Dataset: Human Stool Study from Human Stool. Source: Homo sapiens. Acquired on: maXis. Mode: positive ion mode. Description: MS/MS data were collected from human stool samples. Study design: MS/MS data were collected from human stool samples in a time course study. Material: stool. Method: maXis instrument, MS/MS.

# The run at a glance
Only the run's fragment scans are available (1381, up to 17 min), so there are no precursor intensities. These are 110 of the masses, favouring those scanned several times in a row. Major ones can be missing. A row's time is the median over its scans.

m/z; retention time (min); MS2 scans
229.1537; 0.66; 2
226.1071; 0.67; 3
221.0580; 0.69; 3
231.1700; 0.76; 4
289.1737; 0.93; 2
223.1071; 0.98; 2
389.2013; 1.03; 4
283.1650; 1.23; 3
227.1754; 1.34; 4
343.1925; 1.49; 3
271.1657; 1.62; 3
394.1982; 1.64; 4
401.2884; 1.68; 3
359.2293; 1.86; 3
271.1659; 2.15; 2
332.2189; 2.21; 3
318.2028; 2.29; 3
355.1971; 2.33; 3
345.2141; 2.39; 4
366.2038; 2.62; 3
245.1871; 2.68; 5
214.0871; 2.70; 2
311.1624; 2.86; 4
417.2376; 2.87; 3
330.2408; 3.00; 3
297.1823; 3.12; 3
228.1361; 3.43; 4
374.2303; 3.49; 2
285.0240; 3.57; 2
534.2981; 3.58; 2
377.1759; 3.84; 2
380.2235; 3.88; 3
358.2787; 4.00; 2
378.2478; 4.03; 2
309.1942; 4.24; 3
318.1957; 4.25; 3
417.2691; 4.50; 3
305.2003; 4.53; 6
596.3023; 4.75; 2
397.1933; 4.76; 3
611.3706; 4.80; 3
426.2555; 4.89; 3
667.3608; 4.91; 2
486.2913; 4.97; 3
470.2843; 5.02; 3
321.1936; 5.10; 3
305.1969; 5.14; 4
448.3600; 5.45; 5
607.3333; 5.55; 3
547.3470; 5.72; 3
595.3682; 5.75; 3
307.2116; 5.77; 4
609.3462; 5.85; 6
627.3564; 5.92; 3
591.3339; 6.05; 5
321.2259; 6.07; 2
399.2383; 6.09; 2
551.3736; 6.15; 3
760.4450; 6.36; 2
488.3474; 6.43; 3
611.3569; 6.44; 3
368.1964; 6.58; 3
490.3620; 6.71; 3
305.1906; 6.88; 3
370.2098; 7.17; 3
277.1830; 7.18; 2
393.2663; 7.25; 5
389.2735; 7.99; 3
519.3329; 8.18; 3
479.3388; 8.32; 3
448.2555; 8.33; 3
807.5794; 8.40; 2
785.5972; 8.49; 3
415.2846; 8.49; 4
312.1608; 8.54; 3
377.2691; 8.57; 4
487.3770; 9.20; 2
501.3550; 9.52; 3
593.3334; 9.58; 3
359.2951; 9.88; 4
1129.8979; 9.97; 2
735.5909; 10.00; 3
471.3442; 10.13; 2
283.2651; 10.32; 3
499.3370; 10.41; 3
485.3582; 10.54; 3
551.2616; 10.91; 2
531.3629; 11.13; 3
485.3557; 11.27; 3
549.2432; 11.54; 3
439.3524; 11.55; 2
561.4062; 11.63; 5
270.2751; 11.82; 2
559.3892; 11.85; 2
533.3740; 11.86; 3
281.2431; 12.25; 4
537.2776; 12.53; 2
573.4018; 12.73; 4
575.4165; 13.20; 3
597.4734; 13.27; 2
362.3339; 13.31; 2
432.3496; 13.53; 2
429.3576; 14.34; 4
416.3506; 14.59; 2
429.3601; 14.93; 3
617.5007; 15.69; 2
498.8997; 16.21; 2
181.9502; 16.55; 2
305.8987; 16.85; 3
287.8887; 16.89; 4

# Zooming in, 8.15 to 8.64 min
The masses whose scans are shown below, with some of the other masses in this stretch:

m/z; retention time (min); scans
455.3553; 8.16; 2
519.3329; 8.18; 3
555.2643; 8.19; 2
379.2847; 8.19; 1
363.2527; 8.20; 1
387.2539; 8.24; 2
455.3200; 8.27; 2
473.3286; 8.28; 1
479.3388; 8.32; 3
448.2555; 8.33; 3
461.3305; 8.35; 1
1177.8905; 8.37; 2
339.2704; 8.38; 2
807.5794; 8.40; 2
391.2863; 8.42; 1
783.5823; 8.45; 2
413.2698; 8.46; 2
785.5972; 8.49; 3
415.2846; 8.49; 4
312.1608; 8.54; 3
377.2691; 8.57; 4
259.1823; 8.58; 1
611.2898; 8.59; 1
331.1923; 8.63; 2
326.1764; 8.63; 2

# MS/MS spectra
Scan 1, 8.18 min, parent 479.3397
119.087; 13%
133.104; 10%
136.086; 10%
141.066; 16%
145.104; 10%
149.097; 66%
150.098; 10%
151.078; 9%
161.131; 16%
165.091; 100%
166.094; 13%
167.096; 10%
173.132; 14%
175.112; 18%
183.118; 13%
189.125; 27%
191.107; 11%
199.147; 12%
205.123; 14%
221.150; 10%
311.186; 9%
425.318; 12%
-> Ion formula probably C28H47O6+. A better scan would help confirm this. Confidence 0.66.
Annotated peaks: 119.087: C9H11+; 149.097: C10H13O+; 161.131: C12H17+; 165.091: C10H13O2+; 173.132: C13H17+; 175.112: C12H15O+; 183.118: C14H15+; 191.107: C12H15O2+; 199.147: C15H19+; 205.123: C13H17O2+; 311.186: C17H27O5+

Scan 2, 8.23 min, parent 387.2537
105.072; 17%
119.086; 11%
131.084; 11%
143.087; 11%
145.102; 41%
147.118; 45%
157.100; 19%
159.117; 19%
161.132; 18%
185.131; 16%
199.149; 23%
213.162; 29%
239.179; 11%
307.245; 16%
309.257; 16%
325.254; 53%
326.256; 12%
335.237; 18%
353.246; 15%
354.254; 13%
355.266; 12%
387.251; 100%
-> Composition C24H35O4+; not identified further. Confidence 0.99. Likely class: Steroids and steroid derivatives.
Annotated peaks: 105.072: C8H9+; 119.086: C9H11+; 131.084: C10H11+; 143.087: C11H11+; 145.102: C11H13+; 147.118: C11H15+; 157.100: C12H13+; 159.117: C12H15+; 161.132: C12H17+; 185.131: C14H17+; 199.149: C15H19+; 213.162: C16H21+; 239.179: C18H23+; 307.245: C23H31+ (loss of CH4O4); 309.257: C23H33+ (loss of CH2O4); 325.254: C23H33O+ (loss of CH2O3); 387.251: C24H35O4+ precursor

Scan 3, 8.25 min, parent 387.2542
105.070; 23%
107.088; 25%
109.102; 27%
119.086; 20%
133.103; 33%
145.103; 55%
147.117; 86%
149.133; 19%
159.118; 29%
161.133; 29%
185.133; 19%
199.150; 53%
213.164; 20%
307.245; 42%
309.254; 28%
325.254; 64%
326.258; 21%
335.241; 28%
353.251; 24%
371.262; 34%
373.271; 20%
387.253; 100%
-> Composition C24H35O4+; not identified further. Confidence 0.99. Likely class: Steroids and steroid derivatives.
Annotated peaks: 105.070: C8H9+; 109.102: C8H13+; 119.086: C9H11+; 133.103: C10H13+; 145.103: C11H13+; 147.117: C11H15+; 149.133: C11H17+; 159.118: C12H15+; 161.133: C12H17+; 185.133: C14H17+; 199.150: C15H19+; 213.164: C16H21+; 307.245: C23H31+ (loss of CH4O4); 325.254: C23H33O+ (loss of CH2O3); 387.253: C24H35O4+ precursor

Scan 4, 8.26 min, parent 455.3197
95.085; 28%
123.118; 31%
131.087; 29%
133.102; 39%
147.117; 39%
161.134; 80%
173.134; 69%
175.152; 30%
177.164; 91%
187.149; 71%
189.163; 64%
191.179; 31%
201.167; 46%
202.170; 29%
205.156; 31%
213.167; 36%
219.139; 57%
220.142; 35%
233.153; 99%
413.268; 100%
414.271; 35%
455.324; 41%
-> Composition C29H43O4+; not identified further. A better scan would help confirm this. Confidence 0.94.
Annotated peaks: 95.085: C7H11+; 123.118: C9H15+; 131.087: C10H11+; 133.102: C10H13+; 147.117: C11H15+; 161.134: C12H17+; 173.134: C13H17+; 177.164: C13H21+; 187.149: C14H19+; 189.163: C14H21+; 191.179: C14H23+; 201.167: C15H21+; 219.139: C14H19O2+; 233.153: C15H21O2+; 413.268: C26H37O4+ (loss of C3H6)

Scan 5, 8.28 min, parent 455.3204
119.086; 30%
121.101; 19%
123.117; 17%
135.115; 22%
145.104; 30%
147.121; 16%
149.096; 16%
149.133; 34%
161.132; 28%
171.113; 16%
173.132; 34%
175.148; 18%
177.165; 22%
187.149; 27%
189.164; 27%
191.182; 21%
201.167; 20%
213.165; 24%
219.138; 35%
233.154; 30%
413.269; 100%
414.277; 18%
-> Composition C29H43O4+; not identified further. A better scan would help confirm this. Confidence 0.95.
Annotated peaks: 119.086: C9H11+; 121.101: C9H13+; 123.117: C9H15+; 149.096: C10H13O+; 149.133: C11H17+; 161.132: C12H17+; 173.132: C13H17+; 175.148: C13H19+; 177.165: C13H21+; 187.149: C14H19+; 189.164: C14H21+; 191.182: C14H23+; 201.167: C15H21+; 213.165: C16H21+; 219.138: C14H19O2+; 233.154: C15H21O2+; 413.269: C26H37O4+ (loss of C3H6)

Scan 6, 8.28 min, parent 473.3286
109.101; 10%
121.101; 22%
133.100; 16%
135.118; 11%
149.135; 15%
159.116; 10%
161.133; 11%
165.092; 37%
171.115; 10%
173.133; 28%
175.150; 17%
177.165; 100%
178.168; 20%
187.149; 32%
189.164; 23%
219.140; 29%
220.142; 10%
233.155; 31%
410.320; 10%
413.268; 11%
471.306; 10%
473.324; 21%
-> Ion formula probably C29H45O5+. Confidence 0.59.
Annotated peaks: 109.101: C8H13+; 121.101: C9H13+; 133.100: C10H13+; 135.118: C10H15+; 149.135: C11H17+; 159.116: C12H15+; 161.133: C12H17+; 165.092: C10H13O2+; 173.133: C13H17+; 175.150: C13H19+; 177.165: C13H21+; 187.149: C14H19+; 189.164: C14H21+; 219.140: C14H19O2+; 233.155: C15H21O2+; 413.268: C26H37O4+ (loss of C3H8O); 473.324: C29H45O5+ precursor

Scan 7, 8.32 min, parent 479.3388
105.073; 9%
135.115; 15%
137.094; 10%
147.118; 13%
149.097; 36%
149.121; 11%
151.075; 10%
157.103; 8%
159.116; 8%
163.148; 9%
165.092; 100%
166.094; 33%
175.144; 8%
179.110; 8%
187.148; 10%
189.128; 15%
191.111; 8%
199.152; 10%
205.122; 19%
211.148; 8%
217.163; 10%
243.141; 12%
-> Ion formula probably C28H47O6+. A better scan would help confirm this. Confidence 0.68.
Annotated peaks: 147.118: C11H15+; 149.097: C10H13O+; 151.075: C9H11O2+; 157.103: C12H13+; 159.116: C12H15+; 163.148: C12H19+; 165.092: C10H13O2+; 187.148: C14H19+; 189.128: C13H17O+; 205.122: C13H17O2+; 211.148: C16H19+; 243.141: C16H19O2+

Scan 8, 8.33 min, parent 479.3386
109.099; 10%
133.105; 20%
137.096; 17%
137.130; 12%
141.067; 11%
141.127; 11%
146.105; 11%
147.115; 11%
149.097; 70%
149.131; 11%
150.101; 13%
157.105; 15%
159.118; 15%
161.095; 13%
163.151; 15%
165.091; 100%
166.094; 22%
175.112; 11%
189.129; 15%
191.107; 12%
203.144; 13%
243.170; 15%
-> Ion formula probably C28H47O6+. A better scan would help confirm this. Confidence 0.68.
Annotated peaks: 137.096: C9H13O+; 141.127: C9H17O+; 147.115: C11H15+; 149.097: C10H13O+; 159.118: C12H15+; 161.095: C11H13O+; 165.091: C10H13O2+; 175.112: C12H15O+; 189.129: C13H17O+; 191.107: C12H15O2+; 203.144: C14H19O+

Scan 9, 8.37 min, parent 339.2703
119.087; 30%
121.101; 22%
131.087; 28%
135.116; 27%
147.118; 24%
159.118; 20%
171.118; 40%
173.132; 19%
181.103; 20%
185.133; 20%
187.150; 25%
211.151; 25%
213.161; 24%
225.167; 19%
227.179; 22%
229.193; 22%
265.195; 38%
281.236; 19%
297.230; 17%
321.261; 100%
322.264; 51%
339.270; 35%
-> Ion formula probably C24H35O+. Confidence 0.53.
Annotated peaks: 119.087: C9H11+; 121.101: C9H13+; 131.087: C10H11+; 135.116: C10H15+; 147.118: C11H15+; 159.118: C12H15+; 171.118: C13H15+; 173.132: C13H17+; 181.103: C14H13+; 185.133: C14H17+; 187.150: C14H19+; 211.151: C16H19+; 225.167: C17H21+; 227.179: C17H23+; 265.195: C20H25+ (loss of C4H10O); 321.261: C24H33+ (loss of H2O); 339.270: C24H35O+ precursor

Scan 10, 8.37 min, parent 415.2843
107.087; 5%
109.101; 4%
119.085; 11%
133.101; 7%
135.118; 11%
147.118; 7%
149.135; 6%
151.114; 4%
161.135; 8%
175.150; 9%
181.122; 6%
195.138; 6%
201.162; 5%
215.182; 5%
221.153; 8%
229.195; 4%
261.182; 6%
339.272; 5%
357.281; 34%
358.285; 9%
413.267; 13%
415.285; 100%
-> [M+Na]+ of C24H40O4; a weak lead is Hyodeoxycholic acid, CC(CCC(=O)O)C1CCC2C3CC(O)C4CC(O)CCC4(C)C3CCC12C or something close to it. Confidence 0.68.
Ranked candidates for C24H40O4 [M+Na]+: Hyodeoxycholic acid, CC(CCC(=O)O)C1CCC2C3CC(O)C4CC(O)CCC4(C)C3CCC12C: 10%; Deoxycholic acid, CC(CCC(=O)O)C1CCC2C3CCC4CC(O)CCC4(C)C3CC(O)C12C: 7%; ChenoDeoxyCholic acid, CC(CCC(=O)O)C1CCC2C3C(O)CC4CC(O)CCC4(C)C3CCC12C: 5%; not listed: 78%
Annotated peaks: 107.087: C8H11+; 109.101: C8H13+; 135.118: C10H15+; 147.118: C11H15+; 151.114: C10H15O+; 161.135: C12H17+; 175.150: C13H19+; 215.182: C16H23+; 261.182: C15H26NaO2+; 339.272: C24H35O+; 415.285: C24H40NaO4+ precursor

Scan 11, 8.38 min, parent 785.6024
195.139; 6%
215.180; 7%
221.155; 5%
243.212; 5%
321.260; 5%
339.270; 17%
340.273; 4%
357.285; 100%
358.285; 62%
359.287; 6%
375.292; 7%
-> Composition C48H81O8+; not identified further. Some main peaks are unassigned, so the spectrum may be mixed.

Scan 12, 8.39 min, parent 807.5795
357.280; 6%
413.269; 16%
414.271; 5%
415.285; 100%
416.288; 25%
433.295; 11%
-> Ion formula probably C48H80NaO8+. A better scan would help confirm this. Confidence 0.83.

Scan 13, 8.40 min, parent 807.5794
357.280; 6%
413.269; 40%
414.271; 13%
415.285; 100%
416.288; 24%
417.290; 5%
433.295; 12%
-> Composition C48H80NaO8+; not identified further. A better scan would help confirm this. Confidence 0.91.

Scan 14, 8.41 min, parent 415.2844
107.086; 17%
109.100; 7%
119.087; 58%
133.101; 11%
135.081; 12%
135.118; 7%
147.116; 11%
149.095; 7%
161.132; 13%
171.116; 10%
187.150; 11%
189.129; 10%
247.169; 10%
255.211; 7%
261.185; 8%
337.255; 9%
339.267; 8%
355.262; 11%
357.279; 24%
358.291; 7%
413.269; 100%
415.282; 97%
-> Ion formula probably C24H40NaO4+. A better scan would help confirm this. Confidence 0.84.
Annotated peaks: 107.086: C8H11+; 119.087: C9H11+; 135.081: C9H11O+; 135.118: C10H15+; 187.150: C14H19+; 189.129: C13H17O+; 355.262: C22H36NaO2+ (loss of C2H4O2); 415.282: C24H40NaO4+ precursor

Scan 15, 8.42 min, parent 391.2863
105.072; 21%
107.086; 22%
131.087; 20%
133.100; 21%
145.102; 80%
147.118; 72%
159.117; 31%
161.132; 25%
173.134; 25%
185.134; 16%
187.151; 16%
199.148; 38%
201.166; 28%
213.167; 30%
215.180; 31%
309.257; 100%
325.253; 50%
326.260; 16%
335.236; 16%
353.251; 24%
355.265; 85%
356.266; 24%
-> [M+H]+ of C24H38O4; probably 12-Ketolithocholic acid, CC(CCC(=O)O)C1CCC2C3CCC4CC(O)CCC4(C)C3CC(=O)C12C or a near isomer. A better scan would help confirm this. Confidence 0.75.
Ranked candidates for C24H38O4 [M+H]+: 12-Ketolithocholic acid, CC(CCC(=O)O)C1CCC2C3CCC4CC(O)CCC4(C)C3CC(=O)C12C: 45%; CC(CC(O)C(=O)O)C1CCC2C3CCC4CCCCC4(C)C3CC(=O)C12C: 4%; 7beta-Hydroxy-12-oxo-5beta-cholan-24-oic Acid, CC(CCC(=O)O)C1CCC2C3C(O)CC4CCCCC4(C)C3CC(=O)C12C: 4%; not listed: 47%
Annotated peaks: 105.072: C8H9+; 107.086: C8H11+; 131.087: C10H11+; 133.100: C10H13+; 145.102: C11H13+; 147.118: C11H15+; 159.117: C12H15+; 161.132: C12H17+; 173.134: C13H17+; 185.134: C14H17+; 199.148: C15H19+; 201.166: C15H21+; 213.167: C16H21+; 215.180: C16H23+; 309.257: C23H33+; 325.253: C23H33O+; 355.265: C24H35O2+ (loss of 2 H2O)

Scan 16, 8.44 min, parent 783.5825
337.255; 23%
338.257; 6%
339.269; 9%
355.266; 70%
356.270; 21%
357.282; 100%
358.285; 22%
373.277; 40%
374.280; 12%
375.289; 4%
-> Ion formula probably C48H79O8+. A better scan would help confirm this. Confidence 0.77.
Annotated peaks: 337.255: C24H33O+; 339.269: C24H35O+; 355.266: C24H35O2+; 357.282: C24H37O2+; 373.277: C24H37O3+; 375.289: C24H39O3+

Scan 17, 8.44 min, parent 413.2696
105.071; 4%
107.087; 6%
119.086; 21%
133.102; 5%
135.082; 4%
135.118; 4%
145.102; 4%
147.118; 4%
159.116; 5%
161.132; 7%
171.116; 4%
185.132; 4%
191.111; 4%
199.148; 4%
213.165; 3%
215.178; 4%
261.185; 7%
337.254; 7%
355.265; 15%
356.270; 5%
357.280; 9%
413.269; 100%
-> Appears at about the same time as scan 15, and together they fit one molecule, C24H38O4, as [M+H]+ there and [M+Na]+ here. That would make the ion C24H38NaO4+.
Ranked candidates for C24H38O4 [M+Na]+: 12-Ketolithocholic acid, CC(CCC(=O)O)C1CCC2C3CCC4CC(O)CCC4(C)C3CC(=O)C12C: 16%; 7alpha-hydroxy-3-oxo-5beta-cholan-24-oate, CC(CCC(=O)O)C1CCC2C3C(O)CC4CC(=O)CCC4(C)C3CCC12C: 8%; 7alpha,12alpha-Dihydroxy-5beta-chol-2-en-24-oic Acid, CC(CCC(=O)O)C1CCC2C3C(O)CC4CC=CCC4(C)C3CC(O)C12C: 5%; not listed: 71%
Annotated peaks: 105.071: C8H9+; 107.087: C8H11+; 119.086: C9H11+; 133.102: C10H13+; 135.082: C9H11O+; 135.118: C10H15+; 145.102: C11H13+; 147.118: C11H15+; 213.165: C16H21+; 413.269: C24H38NaO4+ precursor

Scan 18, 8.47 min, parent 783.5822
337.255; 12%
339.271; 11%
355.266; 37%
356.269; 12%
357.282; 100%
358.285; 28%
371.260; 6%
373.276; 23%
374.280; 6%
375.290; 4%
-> Ion formula probably C48H79O8+. A better scan would help confirm this. Confidence 0.80.
Annotated peaks: 337.255: C24H33O+; 339.271: C24H35O+; 355.266: C24H35O2+; 357.282: C24H37O2+; 371.260: C24H35O3+; 373.276: C24H37O3+; 375.290: C24H39O3+

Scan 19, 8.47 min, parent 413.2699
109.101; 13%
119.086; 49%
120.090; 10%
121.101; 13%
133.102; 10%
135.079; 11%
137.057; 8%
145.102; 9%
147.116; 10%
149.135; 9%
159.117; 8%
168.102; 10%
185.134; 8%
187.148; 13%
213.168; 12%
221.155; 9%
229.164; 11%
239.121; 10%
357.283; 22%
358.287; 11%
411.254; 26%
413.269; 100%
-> Elutes with scan 15, and the two masses fit one molecule, C24H38O4, as [M+H]+ there and [M+Na]+ here. [M+Na]+ of C24H38O4; a weak lead is 12-Ketolithocholic acid, CC(CCC(=O)O)C1CCC2C3CCC4CC(O)CCC4(C)C3CC(=O)C12C or something close to it. A better scan would help confirm this. Confidence 0.67.
Ranked candidates for C24H38O4 [M+Na]+: 12-Ketolithocholic acid, CC(CCC(=O)O)C1CCC2C3CCC4CC(O)CCC4(C)C3CC(=O)C12C: 26%; 3a,7k-chenodeoxy-cholic-acid, CC(CCC(=O)O)C1CCC2C3C(=O)CC4CC(O)CCC4(C)C3CCC12C: 24%; CC(CCC(=O)O)C1CCC2C3CC(=O)C4CC(O)CCC4(C)C3CCC12C: 8%; not listed: 42%
Annotated peaks: 109.101: C8H13+; 119.086: C9H11+; 121.101: C9H13+; 133.102: C10H13+; 137.057: C6H10NaO2+; 145.102: C11H13+; 149.135: C11H17+; 159.117: C12H15+; 185.134: C14H17+; 221.155: C14H21O2+; 413.269: C24H38NaO4+ precursor

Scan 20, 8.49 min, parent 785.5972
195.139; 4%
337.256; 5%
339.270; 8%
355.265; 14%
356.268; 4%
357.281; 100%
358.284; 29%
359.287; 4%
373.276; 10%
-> Composition C48H81O8+; not identified further. Confidence 1.00. Likely class: Steroids and steroid derivatives.
Annotated peaks: 195.139: C12H19O2+; 339.270: C24H35O+; 355.265: C24H35O2+; 357.281: C24H37O2+; 373.276: C24H37O3+

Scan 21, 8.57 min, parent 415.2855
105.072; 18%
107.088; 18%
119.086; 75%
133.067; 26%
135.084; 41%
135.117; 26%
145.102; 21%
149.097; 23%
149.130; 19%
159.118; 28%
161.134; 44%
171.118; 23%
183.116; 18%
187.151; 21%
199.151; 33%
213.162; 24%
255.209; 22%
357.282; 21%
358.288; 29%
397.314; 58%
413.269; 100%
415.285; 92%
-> Composition C24H40NaO4+; not identified further. A better scan would help confirm this. Confidence 0.91.
Annotated peaks: 119.086: C9H11+; 133.067: C9H9O+; 145.102: C11H13+; 149.097: C10H13O+; 159.118: C12H15+; 161.134: C12H17+; 171.118: C13H15+; 357.282: C24H37O2+; 415.285: C24H40NaO4+ precursor

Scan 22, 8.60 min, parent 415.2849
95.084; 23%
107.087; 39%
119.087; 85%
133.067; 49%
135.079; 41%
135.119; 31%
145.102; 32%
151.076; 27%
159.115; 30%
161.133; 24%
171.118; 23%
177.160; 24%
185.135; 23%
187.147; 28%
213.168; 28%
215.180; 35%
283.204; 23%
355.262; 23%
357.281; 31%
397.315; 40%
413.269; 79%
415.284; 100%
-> Ion formula probably C26H39O4+. Confidence 0.78.
Annotated peaks: 95.084: C7H11+; 107.087: C8H11+; 119.087: C9H11+; 133.067: C9H9O+; 135.119: C10H15+; 145.102: C11H13+; 151.076: C9H11O2+; 161.133: C12H17+; 171.118: C13H15+; 185.135: C14H17+; 187.147: C14H19+; 215.180: C16H23+; 283.204: C20H27O+; 355.262: C24H35O2+ (loss of C2H4O2); 357.281: C24H37O2+ (loss of C2H2O2); 415.284: C26H39O4+ precursor

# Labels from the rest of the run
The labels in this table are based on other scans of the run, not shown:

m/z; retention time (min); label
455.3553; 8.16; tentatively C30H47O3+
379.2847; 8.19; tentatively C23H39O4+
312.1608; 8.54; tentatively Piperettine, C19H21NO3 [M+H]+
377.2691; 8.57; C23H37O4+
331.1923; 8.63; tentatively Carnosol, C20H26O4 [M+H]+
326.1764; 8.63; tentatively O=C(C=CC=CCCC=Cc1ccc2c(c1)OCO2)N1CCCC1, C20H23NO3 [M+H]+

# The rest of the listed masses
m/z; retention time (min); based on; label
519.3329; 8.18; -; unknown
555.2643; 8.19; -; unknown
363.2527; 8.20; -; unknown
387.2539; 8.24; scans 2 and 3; C24H35O4+
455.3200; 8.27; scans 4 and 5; probably C29H43O4+
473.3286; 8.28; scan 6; tentatively C29H45O5+
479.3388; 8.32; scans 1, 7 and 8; tentatively C28H47O6+
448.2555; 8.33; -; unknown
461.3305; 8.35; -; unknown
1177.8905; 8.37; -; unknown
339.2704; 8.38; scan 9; tentatively C24H35O+
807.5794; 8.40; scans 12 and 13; tentatively C48H80NaO8+
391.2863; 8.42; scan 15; likely 12-Ketolithocholic acid or an isomer, C24H38O4 [M+H]+
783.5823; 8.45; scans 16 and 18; tentatively C48H79O8+
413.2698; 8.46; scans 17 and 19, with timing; probably [M+Na]+ of the molecule that gives 391.2863 (likely 12-Ketolithocholic acid or an isomer)
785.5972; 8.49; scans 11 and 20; probably C48H81O8+ (the spectrum may be mixed)
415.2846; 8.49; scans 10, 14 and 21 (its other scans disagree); tentatively Hyodeoxycholic acid or an isomer, C24H40O4 [M+Na]+
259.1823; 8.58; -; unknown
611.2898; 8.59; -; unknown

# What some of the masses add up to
- At 8.42 min, 2 masses probably come from one molecule, likely 12-Ketolithocholic acid or an isomer (C24H38O4): 391.2863 [M+H]+ and 413.2698 [M+Na]+.